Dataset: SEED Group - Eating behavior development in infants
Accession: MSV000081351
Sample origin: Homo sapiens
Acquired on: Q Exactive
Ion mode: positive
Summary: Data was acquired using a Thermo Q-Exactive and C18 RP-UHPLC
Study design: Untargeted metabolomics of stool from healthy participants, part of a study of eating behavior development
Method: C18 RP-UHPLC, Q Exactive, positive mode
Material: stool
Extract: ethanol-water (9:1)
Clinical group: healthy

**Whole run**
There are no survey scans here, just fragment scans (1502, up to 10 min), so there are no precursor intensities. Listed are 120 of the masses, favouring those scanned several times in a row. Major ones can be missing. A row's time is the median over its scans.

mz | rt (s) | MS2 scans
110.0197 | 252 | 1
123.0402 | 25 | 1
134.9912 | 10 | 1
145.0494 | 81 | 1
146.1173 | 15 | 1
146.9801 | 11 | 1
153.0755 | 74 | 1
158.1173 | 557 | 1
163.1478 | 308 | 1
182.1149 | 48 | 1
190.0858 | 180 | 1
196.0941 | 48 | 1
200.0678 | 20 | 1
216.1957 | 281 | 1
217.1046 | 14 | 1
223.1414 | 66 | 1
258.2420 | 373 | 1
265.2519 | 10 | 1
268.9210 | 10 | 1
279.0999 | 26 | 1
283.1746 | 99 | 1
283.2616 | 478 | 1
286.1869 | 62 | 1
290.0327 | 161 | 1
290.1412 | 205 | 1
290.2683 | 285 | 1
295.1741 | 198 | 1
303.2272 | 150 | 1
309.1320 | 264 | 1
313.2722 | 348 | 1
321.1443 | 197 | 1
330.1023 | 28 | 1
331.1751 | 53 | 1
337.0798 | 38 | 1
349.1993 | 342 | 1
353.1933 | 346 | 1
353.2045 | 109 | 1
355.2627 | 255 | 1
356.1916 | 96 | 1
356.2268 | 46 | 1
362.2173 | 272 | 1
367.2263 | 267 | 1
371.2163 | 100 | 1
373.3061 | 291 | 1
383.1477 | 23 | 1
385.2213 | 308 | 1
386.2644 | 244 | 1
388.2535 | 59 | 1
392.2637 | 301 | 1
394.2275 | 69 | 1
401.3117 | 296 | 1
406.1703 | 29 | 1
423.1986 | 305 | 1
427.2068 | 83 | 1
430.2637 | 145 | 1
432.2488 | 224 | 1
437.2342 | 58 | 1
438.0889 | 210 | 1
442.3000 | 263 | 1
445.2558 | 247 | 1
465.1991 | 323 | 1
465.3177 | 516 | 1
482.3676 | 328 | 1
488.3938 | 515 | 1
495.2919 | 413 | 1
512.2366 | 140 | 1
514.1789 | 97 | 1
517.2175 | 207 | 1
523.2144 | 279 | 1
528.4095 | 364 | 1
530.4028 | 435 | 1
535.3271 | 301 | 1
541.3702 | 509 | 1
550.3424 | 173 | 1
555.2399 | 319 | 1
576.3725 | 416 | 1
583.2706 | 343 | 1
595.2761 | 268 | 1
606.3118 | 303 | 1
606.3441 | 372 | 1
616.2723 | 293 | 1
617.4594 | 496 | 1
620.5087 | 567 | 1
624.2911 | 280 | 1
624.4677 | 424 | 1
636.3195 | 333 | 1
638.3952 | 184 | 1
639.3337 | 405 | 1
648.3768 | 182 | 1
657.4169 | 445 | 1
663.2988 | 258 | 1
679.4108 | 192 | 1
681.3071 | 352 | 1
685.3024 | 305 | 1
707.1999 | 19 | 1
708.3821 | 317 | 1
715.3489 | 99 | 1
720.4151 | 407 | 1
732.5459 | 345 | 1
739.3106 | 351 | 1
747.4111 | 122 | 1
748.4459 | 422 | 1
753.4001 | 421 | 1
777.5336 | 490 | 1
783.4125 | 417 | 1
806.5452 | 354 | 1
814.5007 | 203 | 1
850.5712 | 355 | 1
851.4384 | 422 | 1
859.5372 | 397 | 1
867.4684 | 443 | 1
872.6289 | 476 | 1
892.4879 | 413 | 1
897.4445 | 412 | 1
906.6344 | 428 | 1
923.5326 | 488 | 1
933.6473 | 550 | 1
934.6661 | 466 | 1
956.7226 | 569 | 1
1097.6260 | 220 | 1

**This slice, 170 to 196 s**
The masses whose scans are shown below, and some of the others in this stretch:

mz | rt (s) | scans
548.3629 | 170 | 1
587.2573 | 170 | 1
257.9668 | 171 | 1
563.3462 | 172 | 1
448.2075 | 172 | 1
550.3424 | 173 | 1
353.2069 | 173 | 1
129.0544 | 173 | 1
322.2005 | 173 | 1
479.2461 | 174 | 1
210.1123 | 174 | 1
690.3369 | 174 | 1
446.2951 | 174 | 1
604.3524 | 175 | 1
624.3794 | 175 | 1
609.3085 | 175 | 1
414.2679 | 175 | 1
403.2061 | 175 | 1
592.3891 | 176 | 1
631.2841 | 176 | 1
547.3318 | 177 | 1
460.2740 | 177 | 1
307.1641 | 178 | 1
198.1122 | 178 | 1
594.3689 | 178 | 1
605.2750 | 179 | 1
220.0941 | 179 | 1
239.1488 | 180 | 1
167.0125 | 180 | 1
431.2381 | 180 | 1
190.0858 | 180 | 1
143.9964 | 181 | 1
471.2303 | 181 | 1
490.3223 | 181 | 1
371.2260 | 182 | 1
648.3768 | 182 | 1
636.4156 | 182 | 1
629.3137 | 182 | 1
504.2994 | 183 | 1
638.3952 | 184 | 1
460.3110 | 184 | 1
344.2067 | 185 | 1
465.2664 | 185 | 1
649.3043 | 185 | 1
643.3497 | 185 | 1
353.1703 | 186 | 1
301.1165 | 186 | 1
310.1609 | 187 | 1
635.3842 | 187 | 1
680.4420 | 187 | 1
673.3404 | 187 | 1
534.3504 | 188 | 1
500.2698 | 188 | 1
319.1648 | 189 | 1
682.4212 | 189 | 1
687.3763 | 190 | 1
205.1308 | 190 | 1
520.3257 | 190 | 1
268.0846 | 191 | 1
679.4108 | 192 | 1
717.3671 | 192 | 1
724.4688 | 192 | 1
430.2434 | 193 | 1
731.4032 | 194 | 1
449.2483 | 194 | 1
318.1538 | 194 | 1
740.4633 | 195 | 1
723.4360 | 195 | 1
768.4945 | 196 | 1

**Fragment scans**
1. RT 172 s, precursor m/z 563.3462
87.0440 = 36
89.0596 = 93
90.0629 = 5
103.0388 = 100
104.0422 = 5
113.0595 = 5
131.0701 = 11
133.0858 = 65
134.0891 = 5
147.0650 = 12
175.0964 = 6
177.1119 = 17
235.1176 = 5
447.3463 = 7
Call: Best ion formula, uncertain: C24H52NO13+. The selected precursor is its M+1 isotope peak.

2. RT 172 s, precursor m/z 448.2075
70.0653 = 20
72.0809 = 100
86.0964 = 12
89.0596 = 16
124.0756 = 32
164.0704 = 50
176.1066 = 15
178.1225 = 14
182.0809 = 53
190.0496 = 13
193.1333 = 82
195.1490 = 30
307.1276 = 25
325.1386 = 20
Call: Likely formula C22H29N3O7 ([M+H]+, ion C22H30N3O7+).

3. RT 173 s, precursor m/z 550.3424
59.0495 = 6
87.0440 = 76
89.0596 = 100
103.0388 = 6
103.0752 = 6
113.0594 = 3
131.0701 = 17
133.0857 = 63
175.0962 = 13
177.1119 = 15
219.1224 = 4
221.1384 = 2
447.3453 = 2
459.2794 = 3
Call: Likely formula C23H48O13 ([M+NH4]+, ion C23H52NO13+).

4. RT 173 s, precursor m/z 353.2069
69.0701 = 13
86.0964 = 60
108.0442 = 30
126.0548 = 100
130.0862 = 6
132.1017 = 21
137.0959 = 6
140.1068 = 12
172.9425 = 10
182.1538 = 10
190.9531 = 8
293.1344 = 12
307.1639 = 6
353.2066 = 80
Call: Best ion formula, uncertain: C18H29N2O5+. This spectrum alone may not be enough to confirm it.

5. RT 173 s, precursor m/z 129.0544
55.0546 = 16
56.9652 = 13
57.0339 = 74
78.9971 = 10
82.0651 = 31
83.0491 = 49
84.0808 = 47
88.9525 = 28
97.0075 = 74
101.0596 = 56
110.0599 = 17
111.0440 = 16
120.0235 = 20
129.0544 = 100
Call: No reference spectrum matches. No formula scored well. Losses from the precursor: H2O to 111.0440, CO to 101.0596, CH2O2 to 83.0491, C2H2O3 to 55.0546. Fragments with one fitting formula: 111.0440 C6H7O2+, 101.0596 C5H9O2+, 83.0491 C5H7O+, 57.0339 C3H5O+, 55.0546 C4H7+.

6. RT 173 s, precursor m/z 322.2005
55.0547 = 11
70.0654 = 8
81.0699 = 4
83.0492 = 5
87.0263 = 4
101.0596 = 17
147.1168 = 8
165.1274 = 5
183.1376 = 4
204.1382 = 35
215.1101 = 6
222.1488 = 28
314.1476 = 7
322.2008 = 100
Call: Likely formula C18H27NO4 ([M+H]+, ion C18H28NO4+).

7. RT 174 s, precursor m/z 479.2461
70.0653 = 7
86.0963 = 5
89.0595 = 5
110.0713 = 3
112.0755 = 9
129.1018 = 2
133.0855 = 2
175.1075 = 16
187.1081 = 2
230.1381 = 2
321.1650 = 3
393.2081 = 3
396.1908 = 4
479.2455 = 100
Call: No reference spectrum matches. No formula scored well. Fragments with one fitting formula: 112.0755 C6H10NO+, 89.0595 C4H9O2+, 86.0963 C5H12N+, 70.0653 C4H8N+.

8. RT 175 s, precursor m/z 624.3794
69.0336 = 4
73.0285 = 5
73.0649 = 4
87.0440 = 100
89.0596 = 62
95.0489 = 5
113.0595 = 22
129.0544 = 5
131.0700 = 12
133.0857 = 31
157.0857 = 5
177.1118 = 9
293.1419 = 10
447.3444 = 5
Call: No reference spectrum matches. No formula scored well. Fragments with one fitting formula: 131.0700 C6H11O3+, 113.0595 C6H9O2+, 95.0489 C6H7O+, 89.0596 C4H9O2+, 87.0440 C4H7O2+.

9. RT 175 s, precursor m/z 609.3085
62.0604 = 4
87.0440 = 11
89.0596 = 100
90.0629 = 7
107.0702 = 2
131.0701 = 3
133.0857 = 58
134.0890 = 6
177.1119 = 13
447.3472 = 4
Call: Likely formula C26H50O14 ([M+Na]+, ion C26H50NaO14+). This ion alone may not settle the call.

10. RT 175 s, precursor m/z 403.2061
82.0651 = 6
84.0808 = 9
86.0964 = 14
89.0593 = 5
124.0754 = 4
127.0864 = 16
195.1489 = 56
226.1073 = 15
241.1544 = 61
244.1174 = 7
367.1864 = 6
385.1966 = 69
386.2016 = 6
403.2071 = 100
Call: Best ion formula, uncertain: C18H31N2O8+.

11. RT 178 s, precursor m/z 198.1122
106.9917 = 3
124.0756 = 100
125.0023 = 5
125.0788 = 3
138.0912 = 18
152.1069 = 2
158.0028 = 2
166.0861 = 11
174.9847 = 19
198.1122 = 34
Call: Likely formula C10H15NO3 ([M+H]+, ion C10H16NO3+).

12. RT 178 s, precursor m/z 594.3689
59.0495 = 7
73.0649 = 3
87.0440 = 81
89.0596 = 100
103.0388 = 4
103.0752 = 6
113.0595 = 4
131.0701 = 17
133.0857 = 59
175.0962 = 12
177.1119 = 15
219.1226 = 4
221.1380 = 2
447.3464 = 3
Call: Likely formula C25H52O14 ([M+NH4]+, ion C25H56NO14+).

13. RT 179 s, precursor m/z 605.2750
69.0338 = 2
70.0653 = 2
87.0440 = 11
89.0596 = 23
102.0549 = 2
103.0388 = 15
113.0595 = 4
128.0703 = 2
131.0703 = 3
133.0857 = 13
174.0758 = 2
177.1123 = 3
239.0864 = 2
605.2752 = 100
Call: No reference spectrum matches. Candidate ion formulas, none certain: C23H45N2O16+ 0.37. Fragments with one fitting formula: 131.0703 C6H11O3+, 113.0595 C6H9O2+, 103.0388 C4H7O3+, 89.0596 C4H9O2+, 87.0440 C4H7O2+.

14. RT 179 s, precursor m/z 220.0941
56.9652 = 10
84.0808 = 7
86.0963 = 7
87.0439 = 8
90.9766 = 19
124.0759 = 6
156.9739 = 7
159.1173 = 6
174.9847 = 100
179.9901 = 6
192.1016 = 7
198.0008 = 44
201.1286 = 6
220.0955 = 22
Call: Elutes with scan 11, and the two masses fit one molecule, C10H15NO3, as [M+H]+ there and [M+Na]+ here. So this ion is probably C10H15NNaO3+.

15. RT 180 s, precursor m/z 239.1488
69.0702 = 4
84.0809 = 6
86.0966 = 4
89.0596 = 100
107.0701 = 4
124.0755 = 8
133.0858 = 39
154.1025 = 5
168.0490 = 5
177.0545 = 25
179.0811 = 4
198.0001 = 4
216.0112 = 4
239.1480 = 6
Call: [M+H]+ of C10H22O6; a weak lead is pentaethylene glycol, OCCOCCOCCOCCOCCO or something close to it. Class: Organooxygen compounds.
Chance of each structure for C10H22O6 [M+H]+:
  43% pentaethylene glycol, OCCOCCOCCOCCOCCO
  4% 2-[2-[1-[2-(2-hydroxyethoxy)ethoxy]ethoxy]ethoxy]ethanol, CC(OCCOCCO)OCCOCCO
  3% 4-[2-[2-(2-hydroxyethoxy)ethoxy]ethoxy]butane-1,3-diol, OCCOCCOCCOCC(O)CCO
  50% not listed

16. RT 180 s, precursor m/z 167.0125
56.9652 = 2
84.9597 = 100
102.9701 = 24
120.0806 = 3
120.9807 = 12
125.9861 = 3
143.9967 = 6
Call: Reads as inorganic or metal-containing ion.

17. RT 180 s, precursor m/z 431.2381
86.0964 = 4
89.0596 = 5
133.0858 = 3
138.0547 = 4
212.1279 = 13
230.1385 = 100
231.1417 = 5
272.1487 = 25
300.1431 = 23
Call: Best ion formula, uncertain: C20H35N2O8+.

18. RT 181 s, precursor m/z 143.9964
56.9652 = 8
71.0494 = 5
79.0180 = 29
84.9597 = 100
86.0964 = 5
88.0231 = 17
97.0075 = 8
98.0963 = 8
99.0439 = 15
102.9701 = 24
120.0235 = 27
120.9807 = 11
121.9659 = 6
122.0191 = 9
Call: Reads as inorganic or metal-containing ion. This scan alone may not settle the call.

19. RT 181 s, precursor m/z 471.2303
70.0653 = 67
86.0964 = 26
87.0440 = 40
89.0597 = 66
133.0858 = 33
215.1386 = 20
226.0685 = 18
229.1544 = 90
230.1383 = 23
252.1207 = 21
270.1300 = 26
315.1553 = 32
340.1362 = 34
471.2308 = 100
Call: Best ion formula, uncertain: C20H36N2NaO9+. This ion alone may not settle the call.

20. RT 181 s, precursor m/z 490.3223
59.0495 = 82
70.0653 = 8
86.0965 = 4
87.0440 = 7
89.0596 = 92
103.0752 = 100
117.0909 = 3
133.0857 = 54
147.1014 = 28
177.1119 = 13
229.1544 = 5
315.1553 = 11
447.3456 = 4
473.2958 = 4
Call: [M+NH4]+ of C21H44O11, probably COCCOCCOCCOCCOCCOCCOCCOCCOCCOCCO. Class: Organooxygen compounds.
Chance of each structure for C21H44O11 [M+NH4]+:
  72% COCCOCCOCCOCCOCCOCCOCCOCCOCCOCCO
  28% not listed

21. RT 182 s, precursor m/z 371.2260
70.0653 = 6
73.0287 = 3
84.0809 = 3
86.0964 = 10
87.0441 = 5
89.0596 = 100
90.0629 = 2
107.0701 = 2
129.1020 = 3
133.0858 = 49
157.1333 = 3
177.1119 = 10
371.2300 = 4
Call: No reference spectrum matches. No formula scored well. Fragments with one fitting formula: 89.0596 C4H9O2+, 86.0964 C5H12N+, 70.0653 C4H8N+.

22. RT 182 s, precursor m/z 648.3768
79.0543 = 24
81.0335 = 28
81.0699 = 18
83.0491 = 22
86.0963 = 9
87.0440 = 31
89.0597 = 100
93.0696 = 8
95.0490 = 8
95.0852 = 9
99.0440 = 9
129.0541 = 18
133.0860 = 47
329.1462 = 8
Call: Likely formula C28H54O15 ([M+NH4]+, ion C28H58NO15+). This scan alone may not settle the call.

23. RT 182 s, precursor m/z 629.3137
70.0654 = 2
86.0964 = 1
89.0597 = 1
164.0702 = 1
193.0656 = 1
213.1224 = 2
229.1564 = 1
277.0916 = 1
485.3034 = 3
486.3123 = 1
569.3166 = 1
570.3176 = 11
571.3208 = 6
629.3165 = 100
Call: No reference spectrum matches. No formula scored well. Fragments with one fitting formula: 86.0964 C5H12N+, 70.0654 C4H8N+.

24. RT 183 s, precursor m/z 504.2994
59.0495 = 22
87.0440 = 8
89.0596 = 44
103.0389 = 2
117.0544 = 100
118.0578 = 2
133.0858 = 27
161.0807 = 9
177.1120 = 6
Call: [M+NH4]+ of C21H42O12, probably COC(=O)COCCOCCOCCOCCOCCOCCOCCOCCOCCO. Class: Carboxylic acids and derivatives.
Chance of each structure for C21H42O12 [M+NH4]+:
  79% COC(=O)COCCOCCOCCOCCOCCOCCOCCOCCOCCO
  21% not listed

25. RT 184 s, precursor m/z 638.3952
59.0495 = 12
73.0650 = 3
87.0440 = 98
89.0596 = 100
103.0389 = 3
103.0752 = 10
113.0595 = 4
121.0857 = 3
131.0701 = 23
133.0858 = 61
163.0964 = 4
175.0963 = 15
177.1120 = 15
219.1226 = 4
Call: Likely formula C27H56O15 ([M+NH4]+, ion C27H60NO15+).

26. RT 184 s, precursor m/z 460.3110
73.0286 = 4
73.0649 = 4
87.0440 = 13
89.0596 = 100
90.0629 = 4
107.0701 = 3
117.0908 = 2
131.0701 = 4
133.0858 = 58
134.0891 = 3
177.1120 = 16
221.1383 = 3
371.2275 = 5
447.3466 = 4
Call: Likely formula C20H42O10 ([M+NH4]+, ion C20H46NO10+). Class: Organooxygen compounds.
Chance of each structure for C20H42O10 [M+NH4]+:
  49% PEG-10EO, CCOCCOCCOCCOCCOCCOCCOCCOCCOCCO
  51% not listed

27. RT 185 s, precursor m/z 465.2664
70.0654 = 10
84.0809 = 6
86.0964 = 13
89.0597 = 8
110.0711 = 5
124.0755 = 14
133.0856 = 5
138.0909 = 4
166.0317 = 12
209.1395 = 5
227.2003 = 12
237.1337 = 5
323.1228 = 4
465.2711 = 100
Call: Appears at about the same time as scan 26, and the two masses fit one molecule, C20H42O10, as [M+NH4]+ there and [M+Na]+ here. Without that clue: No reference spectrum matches. No formula scored well. Fragments with one fitting formula: 124.0755 C7H10NO+, 89.0597 C4H9O2+, 86.0964 C5H12N+, 84.0809 C5H10N+, 70.0654 C4H8N+.

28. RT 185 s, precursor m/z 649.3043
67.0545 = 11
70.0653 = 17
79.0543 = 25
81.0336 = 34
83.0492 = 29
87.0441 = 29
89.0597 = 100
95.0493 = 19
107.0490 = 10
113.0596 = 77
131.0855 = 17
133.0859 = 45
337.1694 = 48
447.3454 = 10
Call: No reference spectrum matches. No formula scored well. Fragments with one fitting formula: 113.0596 C6H9O2+, 89.0597 C4H9O2+, 87.0441 C4H7O2+, 83.0492 C5H7O+, 81.0336 C5H5O+.

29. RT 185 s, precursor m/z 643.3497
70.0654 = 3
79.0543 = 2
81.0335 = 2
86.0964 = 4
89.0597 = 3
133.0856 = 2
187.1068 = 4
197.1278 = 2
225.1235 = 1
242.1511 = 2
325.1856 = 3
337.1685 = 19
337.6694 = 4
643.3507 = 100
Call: Comes out with scan 25, and the two masses fit one molecule, C27H56O15, as [M+NH4]+ there and [M+Na]+ here. Without that clue: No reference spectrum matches. No formula scored well. Fragments with one fitting formula: 89.0597 C4H9O2+, 86.0964 C5H12N+, 81.0335 C5H5O+, 79.0543 C6H7+, 70.0654 C4H8N+.

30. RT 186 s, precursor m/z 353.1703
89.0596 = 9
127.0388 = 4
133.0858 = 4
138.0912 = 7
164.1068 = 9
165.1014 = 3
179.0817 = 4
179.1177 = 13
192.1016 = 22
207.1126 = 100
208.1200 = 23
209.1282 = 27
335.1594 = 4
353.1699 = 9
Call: Formula C17H24N2O6 ([M+H]+), rings plus double bonds: 7. No structure assigned.

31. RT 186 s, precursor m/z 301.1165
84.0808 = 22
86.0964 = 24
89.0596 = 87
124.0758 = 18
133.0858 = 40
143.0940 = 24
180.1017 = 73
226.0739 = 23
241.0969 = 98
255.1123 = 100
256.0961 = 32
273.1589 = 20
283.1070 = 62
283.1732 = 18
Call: Likely formula C16H16N2O4 ([M+H]+, ion C16H17N2O4+).

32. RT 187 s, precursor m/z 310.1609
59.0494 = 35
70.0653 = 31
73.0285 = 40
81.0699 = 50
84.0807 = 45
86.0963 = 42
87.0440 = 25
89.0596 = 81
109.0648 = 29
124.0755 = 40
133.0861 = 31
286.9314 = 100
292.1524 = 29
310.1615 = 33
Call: Best ion formula, uncertain: C14H25NNaO5+. This ion alone may not settle the call.

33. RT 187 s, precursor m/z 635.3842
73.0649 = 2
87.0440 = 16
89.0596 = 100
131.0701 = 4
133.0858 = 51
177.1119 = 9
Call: [M+H]+ of C28H58O15, probably HO-PEG14-OH, OCCOCCOCCOCCOCCOCCOCCOCCOCCOCCOCCOCCOCCOCCO.
Chance of each structure for C28H58O15 [M+H]+:
  83% HO-PEG14-OH, OCCOCCOCCOCCOCCOCCOCCOCCOCCOCCOCCOCCOCCOCCO
  17% not listed

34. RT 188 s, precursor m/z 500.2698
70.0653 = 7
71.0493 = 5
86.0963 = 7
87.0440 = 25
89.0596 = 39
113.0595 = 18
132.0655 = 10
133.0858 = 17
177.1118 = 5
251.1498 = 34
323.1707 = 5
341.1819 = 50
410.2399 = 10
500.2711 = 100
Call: Best ion formula, uncertain: C22H38N5O8+. This spectrum alone may not be enough to confirm it.

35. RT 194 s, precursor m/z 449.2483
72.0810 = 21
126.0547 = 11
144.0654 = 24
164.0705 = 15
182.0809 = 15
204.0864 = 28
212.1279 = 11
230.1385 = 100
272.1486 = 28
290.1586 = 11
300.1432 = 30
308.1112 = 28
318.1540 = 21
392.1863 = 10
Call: Likely formula C20H36N2O9 ([M+H]+, ion C20H37N2O9+). Class: Carboxylic acids and derivatives.

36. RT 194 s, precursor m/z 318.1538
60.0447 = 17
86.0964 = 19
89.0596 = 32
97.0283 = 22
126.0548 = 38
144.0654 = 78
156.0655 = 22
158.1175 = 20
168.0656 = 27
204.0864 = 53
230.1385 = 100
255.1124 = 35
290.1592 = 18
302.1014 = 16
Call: Composition C14H24NO7+; not identified further.

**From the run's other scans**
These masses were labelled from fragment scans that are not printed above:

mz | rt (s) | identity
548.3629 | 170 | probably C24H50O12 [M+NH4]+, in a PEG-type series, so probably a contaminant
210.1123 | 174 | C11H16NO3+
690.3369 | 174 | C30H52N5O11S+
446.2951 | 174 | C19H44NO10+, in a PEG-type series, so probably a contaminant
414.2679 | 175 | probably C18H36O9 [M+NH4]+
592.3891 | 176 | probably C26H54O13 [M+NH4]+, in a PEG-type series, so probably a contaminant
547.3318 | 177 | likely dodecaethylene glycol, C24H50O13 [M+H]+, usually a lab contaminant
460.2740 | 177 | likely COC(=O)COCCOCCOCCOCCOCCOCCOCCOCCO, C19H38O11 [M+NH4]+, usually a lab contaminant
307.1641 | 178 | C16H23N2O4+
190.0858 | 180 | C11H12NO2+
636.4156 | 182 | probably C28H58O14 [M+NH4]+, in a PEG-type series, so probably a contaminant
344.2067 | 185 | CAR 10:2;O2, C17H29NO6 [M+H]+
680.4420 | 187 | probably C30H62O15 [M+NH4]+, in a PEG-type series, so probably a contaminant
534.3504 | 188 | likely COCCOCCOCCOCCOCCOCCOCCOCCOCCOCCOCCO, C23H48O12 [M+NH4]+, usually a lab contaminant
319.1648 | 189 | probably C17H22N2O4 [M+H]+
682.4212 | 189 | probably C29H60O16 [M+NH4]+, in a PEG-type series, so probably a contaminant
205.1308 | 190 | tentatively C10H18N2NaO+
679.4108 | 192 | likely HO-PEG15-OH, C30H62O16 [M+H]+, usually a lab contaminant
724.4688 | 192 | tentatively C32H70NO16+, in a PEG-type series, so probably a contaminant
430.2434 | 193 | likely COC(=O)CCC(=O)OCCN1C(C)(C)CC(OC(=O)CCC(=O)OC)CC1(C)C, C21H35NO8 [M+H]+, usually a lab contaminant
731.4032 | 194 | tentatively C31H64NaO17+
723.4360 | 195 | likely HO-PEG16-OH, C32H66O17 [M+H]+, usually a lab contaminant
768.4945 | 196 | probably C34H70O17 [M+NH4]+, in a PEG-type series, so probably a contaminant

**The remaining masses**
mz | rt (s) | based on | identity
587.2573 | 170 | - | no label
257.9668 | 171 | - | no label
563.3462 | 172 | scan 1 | perhaps an isotope peak of C24H52NO13+
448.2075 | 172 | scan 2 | probably C22H29N3O7 [M+H]+
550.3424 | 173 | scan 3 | probably C23H48O13 [M+NH4]+, in a PEG-type series, so probably a contaminant
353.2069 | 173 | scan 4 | tentatively C18H29N2O5+
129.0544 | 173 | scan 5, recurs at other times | no label (perhaps background, or a peak's tail)
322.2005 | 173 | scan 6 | probably C18H27NO4 [M+H]+
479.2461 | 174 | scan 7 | no label
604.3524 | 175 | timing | probably [M+NH4]+ of the molecule that gives 609.3085 (C26H50O14)
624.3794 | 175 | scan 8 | no label
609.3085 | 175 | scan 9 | probably C26H50O14 [M+Na]+
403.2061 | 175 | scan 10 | tentatively C18H31N2O8+
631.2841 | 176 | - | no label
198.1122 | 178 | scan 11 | probably C10H15NO3 [M+H]+
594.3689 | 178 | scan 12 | probably C25H52O14 [M+NH4]+, in a PEG-type series, so probably a contaminant
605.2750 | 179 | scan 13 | no label
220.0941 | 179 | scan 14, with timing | probably [M+Na]+ of the molecule that gives 198.1122 (C10H15NO3)
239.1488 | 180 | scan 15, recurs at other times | tentatively pentaethylene glycol or an isomer, C10H22O6 [M+H]+, usually a lab contaminant (perhaps background, or a peak's tail)
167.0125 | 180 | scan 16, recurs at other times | probably an inorganic or metal-containing ion (perhaps background, or a peak's tail)
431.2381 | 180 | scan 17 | tentatively C20H35N2O8+
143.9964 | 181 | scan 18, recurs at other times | probably an inorganic or metal-containing ion (perhaps background, or a peak's tail)
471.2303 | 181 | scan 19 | tentatively C20H36N2NaO9+
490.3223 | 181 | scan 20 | likely COCCOCCOCCOCCOCCOCCOCCOCCOCCOCCO, C21H44O11 [M+NH4]+, usually a lab contaminant
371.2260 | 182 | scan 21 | no label
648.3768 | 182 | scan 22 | probably C28H54O15 [M+NH4]+
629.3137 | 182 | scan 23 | no label
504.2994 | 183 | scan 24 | likely COC(=O)COCCOCCOCCOCCOCCOCCOCCOCCOCCO, C21H42O12 [M+NH4]+, usually a lab contaminant
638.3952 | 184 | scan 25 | probably C27H56O15 [M+NH4]+, in a PEG-type series, so probably a contaminant
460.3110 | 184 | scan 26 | probably C20H42O10 [M+NH4]+
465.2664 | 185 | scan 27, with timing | probably [M+Na]+ of the molecule that gives 460.3110 (C20H42O10)
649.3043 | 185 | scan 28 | no label
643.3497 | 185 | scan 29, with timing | probably [M+Na]+ of the molecule that gives 638.3952 (C27H56O15), in a PEG-type series, so probably a contaminant
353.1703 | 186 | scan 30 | probably C17H24N2O6 [M+H]+
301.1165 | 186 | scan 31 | probably C16H16N2O4 [M+H]+
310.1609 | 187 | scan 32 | tentatively C14H25NNaO5+
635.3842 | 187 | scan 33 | likely HO-PEG14-OH, C28H58O15 [M+H]+, usually a lab contaminant
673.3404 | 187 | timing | probably [M+K]+ of the molecule that gives 635.3842 (likely HO-PEG14-OH), usually a lab contaminant
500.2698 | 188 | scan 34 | tentatively C22H38N5O8+
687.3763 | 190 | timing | probably [M+Na]+ of the molecule that gives 682.4212 (C29H60O16), in a PEG-type series, so probably a contaminant
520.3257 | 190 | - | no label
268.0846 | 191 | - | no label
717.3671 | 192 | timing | probably [M+K]+ of the molecule that gives 679.4108 (likely HO-PEG15-OH), usually a lab contaminant
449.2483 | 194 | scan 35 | probably C20H36N2O9 [M+H]+
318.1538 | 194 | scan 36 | C14H24NO7+
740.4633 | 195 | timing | probably [M+NH4]+ of the molecule that gives 723.4360 (likely HO-PEG16-OH), usually a lab contaminant

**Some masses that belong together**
- At 175 s, 2 masses probably come from one molecule, C26H50O14: 609.3085 [M+Na]+ and 604.3524 [M+NH4]+.
- At 178 s, 2 masses probably come from one molecule, C10H15NO3: 198.1122 [M+H]+ and 220.0941 [M+Na]+.
- At 184 s, 2 masses probably come from one molecule, C27H56O15, in a PEG-type series, so probably a contaminant: 638.3952 [M+NH4]+ and 643.3497 [M+Na]+.
- At 184 s, 2 masses probably come from one molecule, C20H42O10: 460.3110 [M+NH4]+ and 465.2664 [M+Na]+.
- At 187 s, 2 masses probably come from one molecule, likely HO-PEG14-OH (C28H58O15), usually a lab contaminant: 635.3842 [M+H]+ and 673.3404 [M+K]+.
- At 189 s, 2 masses probably come from one molecule, C29H60O16, in a PEG-type series, so probably a contaminant: 682.4212 [M+NH4]+ and 687.3763 [M+Na]+.
- At 192 s, 2 masses probably come from one molecule, likely HO-PEG15-OH (C30H62O16), usually a lab contaminant: 679.4108 [M+H]+ and 717.3671 [M+K]+.
- At 195 s, 2 masses probably come from one molecule, likely HO-PEG16-OH (C32H66O17), usually a lab contaminant: 723.4360 [M+H]+ and 740.4633 [M+NH4]+.